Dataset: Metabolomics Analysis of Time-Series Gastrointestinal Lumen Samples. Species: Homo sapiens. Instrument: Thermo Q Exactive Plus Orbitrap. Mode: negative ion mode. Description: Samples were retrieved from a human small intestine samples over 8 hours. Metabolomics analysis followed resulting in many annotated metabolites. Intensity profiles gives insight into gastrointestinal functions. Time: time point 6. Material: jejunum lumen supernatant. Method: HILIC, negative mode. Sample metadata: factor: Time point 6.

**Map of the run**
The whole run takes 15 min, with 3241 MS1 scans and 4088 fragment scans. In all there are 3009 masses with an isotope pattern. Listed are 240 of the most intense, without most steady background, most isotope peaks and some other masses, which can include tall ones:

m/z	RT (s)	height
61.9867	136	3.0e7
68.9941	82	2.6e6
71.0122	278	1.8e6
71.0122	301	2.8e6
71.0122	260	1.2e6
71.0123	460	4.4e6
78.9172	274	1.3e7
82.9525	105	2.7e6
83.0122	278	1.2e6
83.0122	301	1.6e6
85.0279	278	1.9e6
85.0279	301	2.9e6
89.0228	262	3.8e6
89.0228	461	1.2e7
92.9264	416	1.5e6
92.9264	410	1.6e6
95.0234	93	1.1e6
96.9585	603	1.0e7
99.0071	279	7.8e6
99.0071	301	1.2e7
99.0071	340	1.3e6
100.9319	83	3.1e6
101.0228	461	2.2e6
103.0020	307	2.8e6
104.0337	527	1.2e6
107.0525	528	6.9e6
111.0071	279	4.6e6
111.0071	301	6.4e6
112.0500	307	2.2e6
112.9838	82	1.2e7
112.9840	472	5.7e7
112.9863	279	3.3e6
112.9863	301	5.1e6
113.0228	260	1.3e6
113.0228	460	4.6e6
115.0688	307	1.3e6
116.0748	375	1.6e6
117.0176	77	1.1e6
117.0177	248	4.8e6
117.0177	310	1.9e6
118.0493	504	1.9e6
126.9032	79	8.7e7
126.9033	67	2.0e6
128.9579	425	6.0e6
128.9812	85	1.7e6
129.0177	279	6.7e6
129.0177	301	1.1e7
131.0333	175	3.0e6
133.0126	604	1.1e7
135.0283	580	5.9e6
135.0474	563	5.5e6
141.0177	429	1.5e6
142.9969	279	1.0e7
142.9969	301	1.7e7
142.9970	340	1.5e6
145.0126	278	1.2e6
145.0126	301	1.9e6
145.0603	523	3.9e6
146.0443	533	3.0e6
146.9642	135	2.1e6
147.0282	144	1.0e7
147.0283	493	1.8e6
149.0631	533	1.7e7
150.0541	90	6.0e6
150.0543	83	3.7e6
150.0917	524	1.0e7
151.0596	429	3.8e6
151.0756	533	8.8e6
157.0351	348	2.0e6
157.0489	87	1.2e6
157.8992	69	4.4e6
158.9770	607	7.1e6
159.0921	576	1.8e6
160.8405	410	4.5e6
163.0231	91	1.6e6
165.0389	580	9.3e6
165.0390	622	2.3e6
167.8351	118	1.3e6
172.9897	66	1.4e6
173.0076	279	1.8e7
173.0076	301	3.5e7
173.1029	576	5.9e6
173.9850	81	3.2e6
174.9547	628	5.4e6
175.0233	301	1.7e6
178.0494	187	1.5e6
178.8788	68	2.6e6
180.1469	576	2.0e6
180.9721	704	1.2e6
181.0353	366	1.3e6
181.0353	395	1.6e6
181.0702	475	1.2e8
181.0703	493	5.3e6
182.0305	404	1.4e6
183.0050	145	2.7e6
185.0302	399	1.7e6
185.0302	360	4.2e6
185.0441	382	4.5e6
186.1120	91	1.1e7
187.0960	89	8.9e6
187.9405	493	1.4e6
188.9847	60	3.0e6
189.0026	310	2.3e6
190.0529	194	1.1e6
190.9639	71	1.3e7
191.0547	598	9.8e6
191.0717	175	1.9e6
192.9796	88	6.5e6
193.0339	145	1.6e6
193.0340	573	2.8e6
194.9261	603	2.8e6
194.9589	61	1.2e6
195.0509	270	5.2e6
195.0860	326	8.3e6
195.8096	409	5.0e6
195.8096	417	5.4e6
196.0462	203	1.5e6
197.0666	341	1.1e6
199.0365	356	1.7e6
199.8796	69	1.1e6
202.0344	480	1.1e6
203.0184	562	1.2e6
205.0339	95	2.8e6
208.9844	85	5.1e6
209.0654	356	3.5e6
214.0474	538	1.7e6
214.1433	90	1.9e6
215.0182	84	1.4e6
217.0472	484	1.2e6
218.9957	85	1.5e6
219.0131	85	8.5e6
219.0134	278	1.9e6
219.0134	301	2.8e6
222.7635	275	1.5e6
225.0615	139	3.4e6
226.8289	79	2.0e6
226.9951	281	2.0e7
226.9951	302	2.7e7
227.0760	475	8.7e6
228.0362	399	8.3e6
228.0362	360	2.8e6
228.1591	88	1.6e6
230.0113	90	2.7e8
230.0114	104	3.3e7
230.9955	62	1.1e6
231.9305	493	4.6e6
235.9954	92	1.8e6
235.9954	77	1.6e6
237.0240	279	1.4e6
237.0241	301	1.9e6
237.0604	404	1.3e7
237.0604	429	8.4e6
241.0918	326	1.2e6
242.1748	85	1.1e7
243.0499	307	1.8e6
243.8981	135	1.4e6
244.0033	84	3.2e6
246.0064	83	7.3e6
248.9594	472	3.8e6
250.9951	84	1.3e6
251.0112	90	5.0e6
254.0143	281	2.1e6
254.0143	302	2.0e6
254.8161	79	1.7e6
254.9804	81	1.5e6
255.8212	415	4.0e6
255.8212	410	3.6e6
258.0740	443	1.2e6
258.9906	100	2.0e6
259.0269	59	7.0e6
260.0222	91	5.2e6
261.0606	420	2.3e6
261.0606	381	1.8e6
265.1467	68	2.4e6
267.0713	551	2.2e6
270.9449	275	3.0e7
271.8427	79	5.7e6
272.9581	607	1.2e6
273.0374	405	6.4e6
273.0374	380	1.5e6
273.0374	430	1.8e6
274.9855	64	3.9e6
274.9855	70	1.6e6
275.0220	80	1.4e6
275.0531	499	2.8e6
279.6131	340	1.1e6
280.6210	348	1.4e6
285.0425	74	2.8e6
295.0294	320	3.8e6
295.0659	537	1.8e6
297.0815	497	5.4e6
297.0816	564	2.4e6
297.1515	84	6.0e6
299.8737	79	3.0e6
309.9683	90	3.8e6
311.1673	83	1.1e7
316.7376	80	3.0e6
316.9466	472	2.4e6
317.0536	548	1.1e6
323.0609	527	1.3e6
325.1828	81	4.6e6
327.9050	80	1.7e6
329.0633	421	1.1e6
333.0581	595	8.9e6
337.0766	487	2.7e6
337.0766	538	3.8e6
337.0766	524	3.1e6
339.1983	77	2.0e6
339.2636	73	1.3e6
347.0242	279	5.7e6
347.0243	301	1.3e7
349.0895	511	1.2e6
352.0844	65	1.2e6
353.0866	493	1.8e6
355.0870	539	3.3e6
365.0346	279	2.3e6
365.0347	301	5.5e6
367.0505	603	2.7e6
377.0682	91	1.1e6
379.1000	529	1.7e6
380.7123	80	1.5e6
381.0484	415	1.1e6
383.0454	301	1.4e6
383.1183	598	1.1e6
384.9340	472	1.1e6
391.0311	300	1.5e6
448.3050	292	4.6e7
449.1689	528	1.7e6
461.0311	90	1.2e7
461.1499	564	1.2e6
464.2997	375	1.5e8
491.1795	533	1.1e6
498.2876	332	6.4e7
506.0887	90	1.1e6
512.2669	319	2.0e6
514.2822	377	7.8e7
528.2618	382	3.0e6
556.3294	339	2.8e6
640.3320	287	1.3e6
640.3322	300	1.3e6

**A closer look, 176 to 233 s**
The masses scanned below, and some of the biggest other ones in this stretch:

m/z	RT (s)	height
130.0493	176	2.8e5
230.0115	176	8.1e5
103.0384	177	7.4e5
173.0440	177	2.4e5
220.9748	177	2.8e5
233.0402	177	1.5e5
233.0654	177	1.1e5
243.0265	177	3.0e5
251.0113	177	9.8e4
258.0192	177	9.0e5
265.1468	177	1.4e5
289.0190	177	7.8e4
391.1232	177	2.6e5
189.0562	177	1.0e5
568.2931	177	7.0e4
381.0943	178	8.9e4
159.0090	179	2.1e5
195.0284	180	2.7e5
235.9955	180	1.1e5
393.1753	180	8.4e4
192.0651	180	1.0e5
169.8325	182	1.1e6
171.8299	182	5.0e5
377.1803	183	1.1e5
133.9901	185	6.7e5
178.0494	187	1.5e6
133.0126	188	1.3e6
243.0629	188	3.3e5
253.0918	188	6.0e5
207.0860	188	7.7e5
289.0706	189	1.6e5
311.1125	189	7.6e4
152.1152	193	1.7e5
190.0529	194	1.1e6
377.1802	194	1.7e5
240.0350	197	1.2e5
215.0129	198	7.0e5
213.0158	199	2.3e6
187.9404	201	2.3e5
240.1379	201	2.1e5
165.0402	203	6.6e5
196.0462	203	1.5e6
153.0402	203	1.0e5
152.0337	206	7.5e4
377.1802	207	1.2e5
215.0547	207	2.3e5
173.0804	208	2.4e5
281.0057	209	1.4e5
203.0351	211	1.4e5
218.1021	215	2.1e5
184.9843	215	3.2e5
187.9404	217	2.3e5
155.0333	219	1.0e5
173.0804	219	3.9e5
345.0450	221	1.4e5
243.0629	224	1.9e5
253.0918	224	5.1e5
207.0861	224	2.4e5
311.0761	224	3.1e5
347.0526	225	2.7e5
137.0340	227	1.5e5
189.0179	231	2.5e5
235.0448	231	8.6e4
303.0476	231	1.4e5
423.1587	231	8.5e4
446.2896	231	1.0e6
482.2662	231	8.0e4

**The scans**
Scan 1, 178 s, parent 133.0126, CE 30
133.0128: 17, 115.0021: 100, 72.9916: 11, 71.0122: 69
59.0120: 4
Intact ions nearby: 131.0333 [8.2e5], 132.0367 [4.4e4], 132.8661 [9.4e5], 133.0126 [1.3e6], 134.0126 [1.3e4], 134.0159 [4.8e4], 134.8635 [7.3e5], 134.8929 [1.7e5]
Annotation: Composition C4H5O5-; not identified further. Confidence 0.92.
Fragment ions: 133.0128 C4H5O5- (precursor) | 115.0021 C4H3O4- (loss of H2O) | 72.9916 C2HO3- (loss of C2H4O2) | 71.0122 C3H3O2- (loss of CH2O3) | 59.0120 C2H3O2- (loss of C2H2O3)

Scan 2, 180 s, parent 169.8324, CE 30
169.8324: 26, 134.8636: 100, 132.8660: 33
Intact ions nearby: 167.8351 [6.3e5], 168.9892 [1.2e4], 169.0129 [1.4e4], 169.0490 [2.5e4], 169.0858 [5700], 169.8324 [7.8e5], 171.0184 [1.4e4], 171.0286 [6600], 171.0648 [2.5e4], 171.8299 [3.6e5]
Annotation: Reads as inorganic or metal-containing ion. This scan alone may not settle the call. Confidence 0.78.

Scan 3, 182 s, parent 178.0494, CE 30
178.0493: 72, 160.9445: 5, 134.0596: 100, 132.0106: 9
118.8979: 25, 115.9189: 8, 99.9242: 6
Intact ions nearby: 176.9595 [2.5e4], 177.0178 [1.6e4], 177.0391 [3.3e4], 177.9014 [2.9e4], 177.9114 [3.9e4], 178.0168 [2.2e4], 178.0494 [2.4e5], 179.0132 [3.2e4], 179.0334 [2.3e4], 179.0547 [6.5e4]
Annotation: Precursor loses CO2 to 134.0596.

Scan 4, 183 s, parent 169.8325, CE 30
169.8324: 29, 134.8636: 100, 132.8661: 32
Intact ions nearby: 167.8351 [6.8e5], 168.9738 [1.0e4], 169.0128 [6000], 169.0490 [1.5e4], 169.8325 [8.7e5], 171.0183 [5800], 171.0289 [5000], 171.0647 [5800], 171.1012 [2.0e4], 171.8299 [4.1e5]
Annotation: Reads as inorganic or metal-containing ion. This scan alone may not settle the call. Confidence 0.78.

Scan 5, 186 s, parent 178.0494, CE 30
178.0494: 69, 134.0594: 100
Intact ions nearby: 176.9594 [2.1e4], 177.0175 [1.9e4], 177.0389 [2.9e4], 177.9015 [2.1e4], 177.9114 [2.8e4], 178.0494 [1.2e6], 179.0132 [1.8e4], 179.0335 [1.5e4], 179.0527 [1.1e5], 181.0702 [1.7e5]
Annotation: [M-H]- of C9H9NO3, probably Hippuric acid, O=C(O)CNC(=O)c1ccccc1. Confidence 0.85.
Fragment ions: 178.0494 C9H8NO3- (precursor) | 134.0594 C8H8NO- (loss of CO2)
Chance of each structure for C9H9NO3 [M-H]-: Hippuric acid, O=C(O)CNC(=O)c1ccccc1: 0.85 | none of these: 0.15

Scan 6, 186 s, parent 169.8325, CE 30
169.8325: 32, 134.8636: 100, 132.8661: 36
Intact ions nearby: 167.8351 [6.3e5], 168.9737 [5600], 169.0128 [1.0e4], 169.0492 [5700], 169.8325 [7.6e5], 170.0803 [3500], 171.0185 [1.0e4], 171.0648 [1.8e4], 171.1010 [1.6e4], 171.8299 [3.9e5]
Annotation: Reads as inorganic or metal-containing ion. This scan alone may not settle the call. Confidence 0.78.

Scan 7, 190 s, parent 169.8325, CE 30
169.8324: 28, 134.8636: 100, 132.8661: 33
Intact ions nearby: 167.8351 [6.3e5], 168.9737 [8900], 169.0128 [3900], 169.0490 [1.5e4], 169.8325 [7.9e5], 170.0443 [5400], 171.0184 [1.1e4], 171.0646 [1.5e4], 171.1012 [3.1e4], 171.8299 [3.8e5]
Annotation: Reads as inorganic or metal-containing ion. This scan alone may not settle the call. Confidence 0.78.

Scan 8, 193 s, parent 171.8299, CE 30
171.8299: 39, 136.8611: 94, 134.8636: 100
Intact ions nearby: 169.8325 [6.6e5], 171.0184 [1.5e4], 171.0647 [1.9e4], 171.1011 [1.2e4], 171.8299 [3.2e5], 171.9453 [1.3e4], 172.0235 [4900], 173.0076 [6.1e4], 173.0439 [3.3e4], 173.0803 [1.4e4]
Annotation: Reads as inorganic or metal-containing ion. Confidence 0.65.

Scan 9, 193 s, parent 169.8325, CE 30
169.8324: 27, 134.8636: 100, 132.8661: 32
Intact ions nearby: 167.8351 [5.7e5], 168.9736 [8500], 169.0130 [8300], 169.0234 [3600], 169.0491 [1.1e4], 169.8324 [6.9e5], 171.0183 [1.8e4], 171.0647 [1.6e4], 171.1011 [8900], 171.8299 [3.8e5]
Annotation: Reads as inorganic or metal-containing ion. This scan alone may not settle the call. Confidence 0.78.

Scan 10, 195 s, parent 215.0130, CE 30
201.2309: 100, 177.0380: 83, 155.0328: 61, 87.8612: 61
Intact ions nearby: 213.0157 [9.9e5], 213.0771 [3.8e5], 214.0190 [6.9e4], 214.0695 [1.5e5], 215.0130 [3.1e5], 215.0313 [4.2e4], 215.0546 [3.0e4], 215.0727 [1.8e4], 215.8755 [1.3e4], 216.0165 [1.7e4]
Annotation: Tentative composition C6H10ClO6-. What was isolated is the M+2 isotope of that ion.

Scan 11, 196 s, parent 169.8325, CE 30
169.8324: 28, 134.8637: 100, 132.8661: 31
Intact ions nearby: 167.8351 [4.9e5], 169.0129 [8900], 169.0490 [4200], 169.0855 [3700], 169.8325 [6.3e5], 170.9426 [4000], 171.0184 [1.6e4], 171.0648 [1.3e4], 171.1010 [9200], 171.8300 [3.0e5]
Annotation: Reads as inorganic or metal-containing ion. This scan alone may not settle the call. Confidence 0.78.

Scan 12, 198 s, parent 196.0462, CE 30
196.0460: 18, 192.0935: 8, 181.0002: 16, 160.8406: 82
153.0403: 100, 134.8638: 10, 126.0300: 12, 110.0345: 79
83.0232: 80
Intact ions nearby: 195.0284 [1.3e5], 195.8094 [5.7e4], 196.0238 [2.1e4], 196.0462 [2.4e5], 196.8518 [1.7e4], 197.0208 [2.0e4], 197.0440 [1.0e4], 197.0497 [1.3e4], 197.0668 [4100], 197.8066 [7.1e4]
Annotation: Precursor loses HNCO to 153.0403. Fragments with one fitting formula: 83.0232 C3H3N2O-.

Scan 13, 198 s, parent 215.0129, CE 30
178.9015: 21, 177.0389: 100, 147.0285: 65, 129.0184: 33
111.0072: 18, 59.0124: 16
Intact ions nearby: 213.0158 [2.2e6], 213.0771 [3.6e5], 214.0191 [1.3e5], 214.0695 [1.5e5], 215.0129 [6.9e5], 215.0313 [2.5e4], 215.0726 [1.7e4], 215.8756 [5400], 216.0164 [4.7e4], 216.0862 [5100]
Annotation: Tentative composition C6H10ClO6-. What was isolated is the M+2 isotope of that ion. Confidence 0.69.

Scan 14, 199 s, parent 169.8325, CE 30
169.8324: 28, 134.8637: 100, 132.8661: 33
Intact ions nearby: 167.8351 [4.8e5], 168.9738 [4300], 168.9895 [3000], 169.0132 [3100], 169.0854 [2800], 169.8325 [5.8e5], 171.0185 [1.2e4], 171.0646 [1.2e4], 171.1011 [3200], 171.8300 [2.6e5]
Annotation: Reads as inorganic or metal-containing ion. This scan alone may not settle the call. Confidence 0.78.

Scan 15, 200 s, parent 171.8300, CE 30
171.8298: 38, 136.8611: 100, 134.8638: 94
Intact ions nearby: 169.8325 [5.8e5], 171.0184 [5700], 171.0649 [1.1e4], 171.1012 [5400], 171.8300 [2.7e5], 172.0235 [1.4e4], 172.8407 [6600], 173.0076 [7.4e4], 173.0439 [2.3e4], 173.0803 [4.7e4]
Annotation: Reads as inorganic or metal-containing ion. Confidence 0.65.

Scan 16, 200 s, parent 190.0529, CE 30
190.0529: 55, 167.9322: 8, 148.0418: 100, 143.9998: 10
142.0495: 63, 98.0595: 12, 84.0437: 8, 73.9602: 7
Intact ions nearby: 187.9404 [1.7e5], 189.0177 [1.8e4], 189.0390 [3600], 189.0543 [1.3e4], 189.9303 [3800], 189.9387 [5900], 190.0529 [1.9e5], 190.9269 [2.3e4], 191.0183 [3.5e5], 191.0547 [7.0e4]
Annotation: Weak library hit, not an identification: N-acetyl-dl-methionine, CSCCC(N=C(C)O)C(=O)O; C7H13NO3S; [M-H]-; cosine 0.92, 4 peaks. Precursor loses C2H2O to 148.0418, CH4S to 142.0495.

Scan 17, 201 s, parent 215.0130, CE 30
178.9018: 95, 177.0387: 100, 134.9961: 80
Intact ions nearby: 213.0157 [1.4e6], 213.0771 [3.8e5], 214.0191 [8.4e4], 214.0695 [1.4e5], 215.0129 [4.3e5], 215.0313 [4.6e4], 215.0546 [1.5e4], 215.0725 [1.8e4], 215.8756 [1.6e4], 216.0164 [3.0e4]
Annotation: Tentative composition C6H10ClO6-. What was isolated is the M+2 isotope of that ion.

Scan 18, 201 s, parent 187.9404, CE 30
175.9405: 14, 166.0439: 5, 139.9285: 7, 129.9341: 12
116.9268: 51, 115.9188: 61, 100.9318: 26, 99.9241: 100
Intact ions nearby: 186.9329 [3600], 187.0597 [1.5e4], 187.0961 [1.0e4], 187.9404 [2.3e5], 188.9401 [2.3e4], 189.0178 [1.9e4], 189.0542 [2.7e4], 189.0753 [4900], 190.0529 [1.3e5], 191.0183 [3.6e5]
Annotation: Reads as inorganic or metal-containing ion. Confidence 0.80.

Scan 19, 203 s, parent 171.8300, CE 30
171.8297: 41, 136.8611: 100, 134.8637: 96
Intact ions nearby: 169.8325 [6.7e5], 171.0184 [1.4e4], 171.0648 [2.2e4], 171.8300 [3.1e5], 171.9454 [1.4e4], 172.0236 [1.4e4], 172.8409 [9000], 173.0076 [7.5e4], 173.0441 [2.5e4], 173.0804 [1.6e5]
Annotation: Reads as inorganic or metal-containing ion. Confidence 0.65.

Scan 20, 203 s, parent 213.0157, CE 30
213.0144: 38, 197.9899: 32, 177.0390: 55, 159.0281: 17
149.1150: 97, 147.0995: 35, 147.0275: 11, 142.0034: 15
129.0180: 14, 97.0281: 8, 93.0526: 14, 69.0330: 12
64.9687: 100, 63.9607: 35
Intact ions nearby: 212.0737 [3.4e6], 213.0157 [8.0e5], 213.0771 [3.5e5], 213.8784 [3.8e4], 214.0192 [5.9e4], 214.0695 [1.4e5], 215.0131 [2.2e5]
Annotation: Composition C6H10ClO6-; not identified further.

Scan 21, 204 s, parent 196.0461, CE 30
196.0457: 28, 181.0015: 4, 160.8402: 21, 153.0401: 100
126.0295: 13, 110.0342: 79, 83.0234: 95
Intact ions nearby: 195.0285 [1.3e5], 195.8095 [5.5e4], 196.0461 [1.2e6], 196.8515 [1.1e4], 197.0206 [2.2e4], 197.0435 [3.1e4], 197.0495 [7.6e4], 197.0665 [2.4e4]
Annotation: Tentative formulas, best first: C6H6N5O3-, score 0.88. If right, neutral C6H7N5O3, [M-H]-. Under C6H6N5O3-: fragment formulas: 153.0401 C5H5N4O2-, 126.0295 C4H4N3O2-, 110.0342 C4H4N3O-, 83.0234 C3H3N2O-. Precursor loses HNCO to 153.0401.

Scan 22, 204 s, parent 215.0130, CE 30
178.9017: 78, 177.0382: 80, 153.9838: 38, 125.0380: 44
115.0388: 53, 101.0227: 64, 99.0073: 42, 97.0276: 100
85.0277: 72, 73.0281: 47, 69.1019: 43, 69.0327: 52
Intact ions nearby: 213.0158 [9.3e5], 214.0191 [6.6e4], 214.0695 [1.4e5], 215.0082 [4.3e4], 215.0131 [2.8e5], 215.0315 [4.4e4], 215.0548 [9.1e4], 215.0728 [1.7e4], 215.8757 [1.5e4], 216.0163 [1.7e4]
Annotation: Tentative composition C6H10ClO6-. What was isolated is the M+2 isotope of that ion. Confidence 0.90.

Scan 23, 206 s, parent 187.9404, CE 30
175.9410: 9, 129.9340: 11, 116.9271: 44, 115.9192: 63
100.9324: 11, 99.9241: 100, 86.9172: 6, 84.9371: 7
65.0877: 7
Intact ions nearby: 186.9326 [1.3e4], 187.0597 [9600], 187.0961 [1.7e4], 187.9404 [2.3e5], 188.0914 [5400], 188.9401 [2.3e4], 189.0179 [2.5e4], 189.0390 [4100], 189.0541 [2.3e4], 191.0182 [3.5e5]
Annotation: Reads as inorganic or metal-containing ion. Confidence 0.80.

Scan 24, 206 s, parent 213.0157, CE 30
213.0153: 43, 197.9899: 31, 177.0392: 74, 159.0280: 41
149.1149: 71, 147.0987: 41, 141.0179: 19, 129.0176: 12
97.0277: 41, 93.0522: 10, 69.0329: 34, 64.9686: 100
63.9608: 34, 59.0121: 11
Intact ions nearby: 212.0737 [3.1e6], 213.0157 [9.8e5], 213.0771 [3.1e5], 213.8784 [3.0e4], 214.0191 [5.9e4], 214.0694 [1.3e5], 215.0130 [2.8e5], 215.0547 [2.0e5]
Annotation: Composition C6H10ClO6-; not identified further. Confidence 0.94.
Fragment ions: 213.0153 C6H10ClO6- (precursor) | 177.0392 C6H9O6- (loss of HCl) | 159.0280 C6H7O5- | 141.0179 C6H5O4- | 129.0176 C5H5O4- | 97.0277 C5H5O2- | 69.0329 C4H5O- | 59.0121 C2H3O2-
Chance of each structure: Glucono-1,5-lactone, O=C1OC(CO)C(O)C(O)C1O as [M+Cl]-: 0.08 | 1-chlorocyclohexane-1,2,3,4,5,6-hexol, OC1C(O)C(O)C(O)(Cl)C(O)C1O as [M-H]-: 0.07 | myo-inosose-5, O=C1C(O)C(O)C(O)C(O)C1O as [M+Cl]-: 0.04 | none of these: 0.81

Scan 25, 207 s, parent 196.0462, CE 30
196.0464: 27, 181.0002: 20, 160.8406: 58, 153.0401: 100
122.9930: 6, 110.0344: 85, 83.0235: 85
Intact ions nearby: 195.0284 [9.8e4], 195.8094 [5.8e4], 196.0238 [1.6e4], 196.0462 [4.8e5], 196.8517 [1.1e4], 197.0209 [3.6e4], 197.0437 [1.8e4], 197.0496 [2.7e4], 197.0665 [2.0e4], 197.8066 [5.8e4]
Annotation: Tentative formulas, best first: C6H6N5O3-, score 0.86. If right, neutral C6H7N5O3, [M-H]-. Under C6H6N5O3-: assigned ions: 153.0401 C5H5N4O2-, 110.0344 C4H4N3O-, 83.0235 C3H3N2O-. Precursor loses HNCO to 153.0401.

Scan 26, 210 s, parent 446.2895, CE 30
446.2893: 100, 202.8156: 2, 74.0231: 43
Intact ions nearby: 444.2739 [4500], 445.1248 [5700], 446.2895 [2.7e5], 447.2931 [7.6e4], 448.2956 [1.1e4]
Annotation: C26H40NO5-; most likely C26H41NO5 as [M-H]-. No structure assigned. This scan alone may not settle the call. Confidence 0.82.
Fragment ions: 446.2893 C26H40NO5- (precursor) | 74.0231 C2H4NO2-

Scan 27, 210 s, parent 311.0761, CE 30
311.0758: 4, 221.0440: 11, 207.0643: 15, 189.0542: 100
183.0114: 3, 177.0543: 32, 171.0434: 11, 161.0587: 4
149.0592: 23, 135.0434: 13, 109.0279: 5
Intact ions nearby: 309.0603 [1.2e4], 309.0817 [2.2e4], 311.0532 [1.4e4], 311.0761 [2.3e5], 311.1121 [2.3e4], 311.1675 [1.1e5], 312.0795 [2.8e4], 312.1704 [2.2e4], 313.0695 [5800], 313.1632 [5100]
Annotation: C14H15O8-; most likely C14H16O8 as [M-H]-. No structure assigned. Confidence 0.76.
Fragment ions: 311.0758 C14H15O8- (precursor) | 221.0440 C11H9O5- (loss of C3H6O3) | 207.0643 C11H11O4- | 189.0542 C11H9O3- | 177.0543 C10H9O3- | 171.0434 C11H7O2- | 149.0592 C9H9O2- | 135.0434 C8H7O2- | 109.0279 C6H5O2-

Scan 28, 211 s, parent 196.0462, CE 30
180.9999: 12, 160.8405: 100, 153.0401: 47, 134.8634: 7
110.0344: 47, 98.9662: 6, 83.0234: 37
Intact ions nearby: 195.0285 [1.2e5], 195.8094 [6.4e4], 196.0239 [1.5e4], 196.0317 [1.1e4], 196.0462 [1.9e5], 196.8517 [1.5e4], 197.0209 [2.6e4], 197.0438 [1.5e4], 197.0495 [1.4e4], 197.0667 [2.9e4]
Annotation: Precursor loses HNCO to 153.0401. Fragments with one fitting formula: 83.0234 C3H3N2O-.

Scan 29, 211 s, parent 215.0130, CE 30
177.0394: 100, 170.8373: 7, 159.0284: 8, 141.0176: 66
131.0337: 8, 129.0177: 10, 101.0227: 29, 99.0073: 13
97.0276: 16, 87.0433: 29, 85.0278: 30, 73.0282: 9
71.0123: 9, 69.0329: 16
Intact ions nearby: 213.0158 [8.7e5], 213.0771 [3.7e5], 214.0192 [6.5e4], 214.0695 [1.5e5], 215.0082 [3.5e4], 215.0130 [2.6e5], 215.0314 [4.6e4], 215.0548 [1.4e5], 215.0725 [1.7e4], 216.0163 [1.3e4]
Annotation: Tentative composition C6H10ClO6-. What was isolated is the M+2 isotope of that ion. Confidence 0.85.

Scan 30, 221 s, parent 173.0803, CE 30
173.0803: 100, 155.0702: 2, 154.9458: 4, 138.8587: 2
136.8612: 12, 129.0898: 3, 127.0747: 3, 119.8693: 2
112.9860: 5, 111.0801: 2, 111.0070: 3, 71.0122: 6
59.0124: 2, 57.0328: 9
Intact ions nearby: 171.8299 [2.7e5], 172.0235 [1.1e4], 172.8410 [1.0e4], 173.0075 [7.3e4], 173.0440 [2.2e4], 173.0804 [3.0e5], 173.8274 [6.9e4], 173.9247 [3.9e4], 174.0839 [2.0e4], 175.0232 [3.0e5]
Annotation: Composition C8H13O4-; not identified further. Confidence 0.96.
Fragment ions: 173.0803 C8H13O4- (precursor) | 155.0702 C8H11O3- (loss of H2O) | 129.0898 C7H13O2- (loss of CO2) | 127.0747 C7H11O2- (loss of CH2O2) | 111.0801 C7H11O- (loss of CH2O3) | 111.0070 C5H3O3- | 71.0122 C3H3O2- | 59.0124 C2H3O2- | 57.0328 C3H5O-

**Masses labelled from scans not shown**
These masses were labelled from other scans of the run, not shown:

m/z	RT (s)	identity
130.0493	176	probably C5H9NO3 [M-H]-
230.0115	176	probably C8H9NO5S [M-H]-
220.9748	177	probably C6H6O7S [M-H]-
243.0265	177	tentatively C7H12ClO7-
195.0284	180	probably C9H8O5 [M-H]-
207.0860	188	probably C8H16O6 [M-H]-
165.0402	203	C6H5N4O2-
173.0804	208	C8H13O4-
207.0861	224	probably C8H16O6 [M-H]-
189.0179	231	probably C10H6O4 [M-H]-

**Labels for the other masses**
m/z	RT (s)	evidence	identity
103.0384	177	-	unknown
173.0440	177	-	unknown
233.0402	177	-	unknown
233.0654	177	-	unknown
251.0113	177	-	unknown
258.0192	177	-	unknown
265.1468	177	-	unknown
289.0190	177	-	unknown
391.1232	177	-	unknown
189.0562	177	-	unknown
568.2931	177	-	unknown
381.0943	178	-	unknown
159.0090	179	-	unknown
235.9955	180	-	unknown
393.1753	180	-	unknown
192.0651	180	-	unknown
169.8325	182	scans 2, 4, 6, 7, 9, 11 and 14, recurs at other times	probably an inorganic or metal-containing ion (perhaps background, or a peak's tail)
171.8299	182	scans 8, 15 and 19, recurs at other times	probably an inorganic or metal-containing ion (perhaps background, or a peak's tail)
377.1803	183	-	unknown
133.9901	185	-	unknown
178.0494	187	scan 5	likely Hippuric acid, C9H9NO3 [M-H]-
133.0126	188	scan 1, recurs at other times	C4H5O5- (perhaps background, or a peak's tail)
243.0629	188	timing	probably [M+Cl]- of the molecule that gives 207.0860 (C8H16O6)
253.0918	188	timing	probably [M+HCOO]- of the molecule that gives 207.0860 (C8H16O6)
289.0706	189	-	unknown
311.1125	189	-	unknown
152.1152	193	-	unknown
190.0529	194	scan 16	unknown
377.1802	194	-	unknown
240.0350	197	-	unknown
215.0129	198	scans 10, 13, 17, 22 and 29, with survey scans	probably an isotope peak of 213.0158
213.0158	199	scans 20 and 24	probably C6H10ClO6-
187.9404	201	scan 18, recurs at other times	probably an inorganic or metal-containing ion (perhaps background, or a peak's tail)
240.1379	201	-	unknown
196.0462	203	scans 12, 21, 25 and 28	unknown
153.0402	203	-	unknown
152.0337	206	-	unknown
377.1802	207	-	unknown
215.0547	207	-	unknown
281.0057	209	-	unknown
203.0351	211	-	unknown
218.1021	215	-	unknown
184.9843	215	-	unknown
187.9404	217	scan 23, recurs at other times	probably an inorganic or metal-containing ion (perhaps background, or a peak's tail)
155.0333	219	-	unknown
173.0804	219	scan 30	C8H13O4-
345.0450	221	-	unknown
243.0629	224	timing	probably [M+Cl]- of the molecule that gives 207.0861 (C8H16O6)
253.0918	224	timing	probably [M+HCOO]- of the molecule that gives 207.0861 (C8H16O6)
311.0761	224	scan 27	probably C14H16O8 [M-H]-
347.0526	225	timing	probably [M+Cl]- of the molecule that gives 311.0761 (C14H16O8)
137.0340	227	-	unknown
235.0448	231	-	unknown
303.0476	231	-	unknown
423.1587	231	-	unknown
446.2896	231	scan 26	probably C26H41NO5 [M-H]-
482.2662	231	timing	probably [M+Cl]- of the molecule that gives 446.2896 (C26H41NO5)

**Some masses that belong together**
- At 188 s, 3 masses probably come from one molecule, C8H16O6: 207.0860 [M-H]-, 253.0918 [M+HCOO]- and 243.0629 [M+Cl]-.
- At 224 s, 3 masses probably come from one molecule, C8H16O6: 207.0861 [M-H]-, 253.0918 [M+HCOO]- and 243.0629 [M+Cl]-.
- At 224 s, 2 masses probably come from one molecule, C14H16O8: 311.0761 [M-H]- and 347.0526 [M+Cl]-.
- At 231 s, 2 masses probably come from one molecule, C26H41NO5: 446.2896 [M-H]- and 482.2662 [M+Cl]-.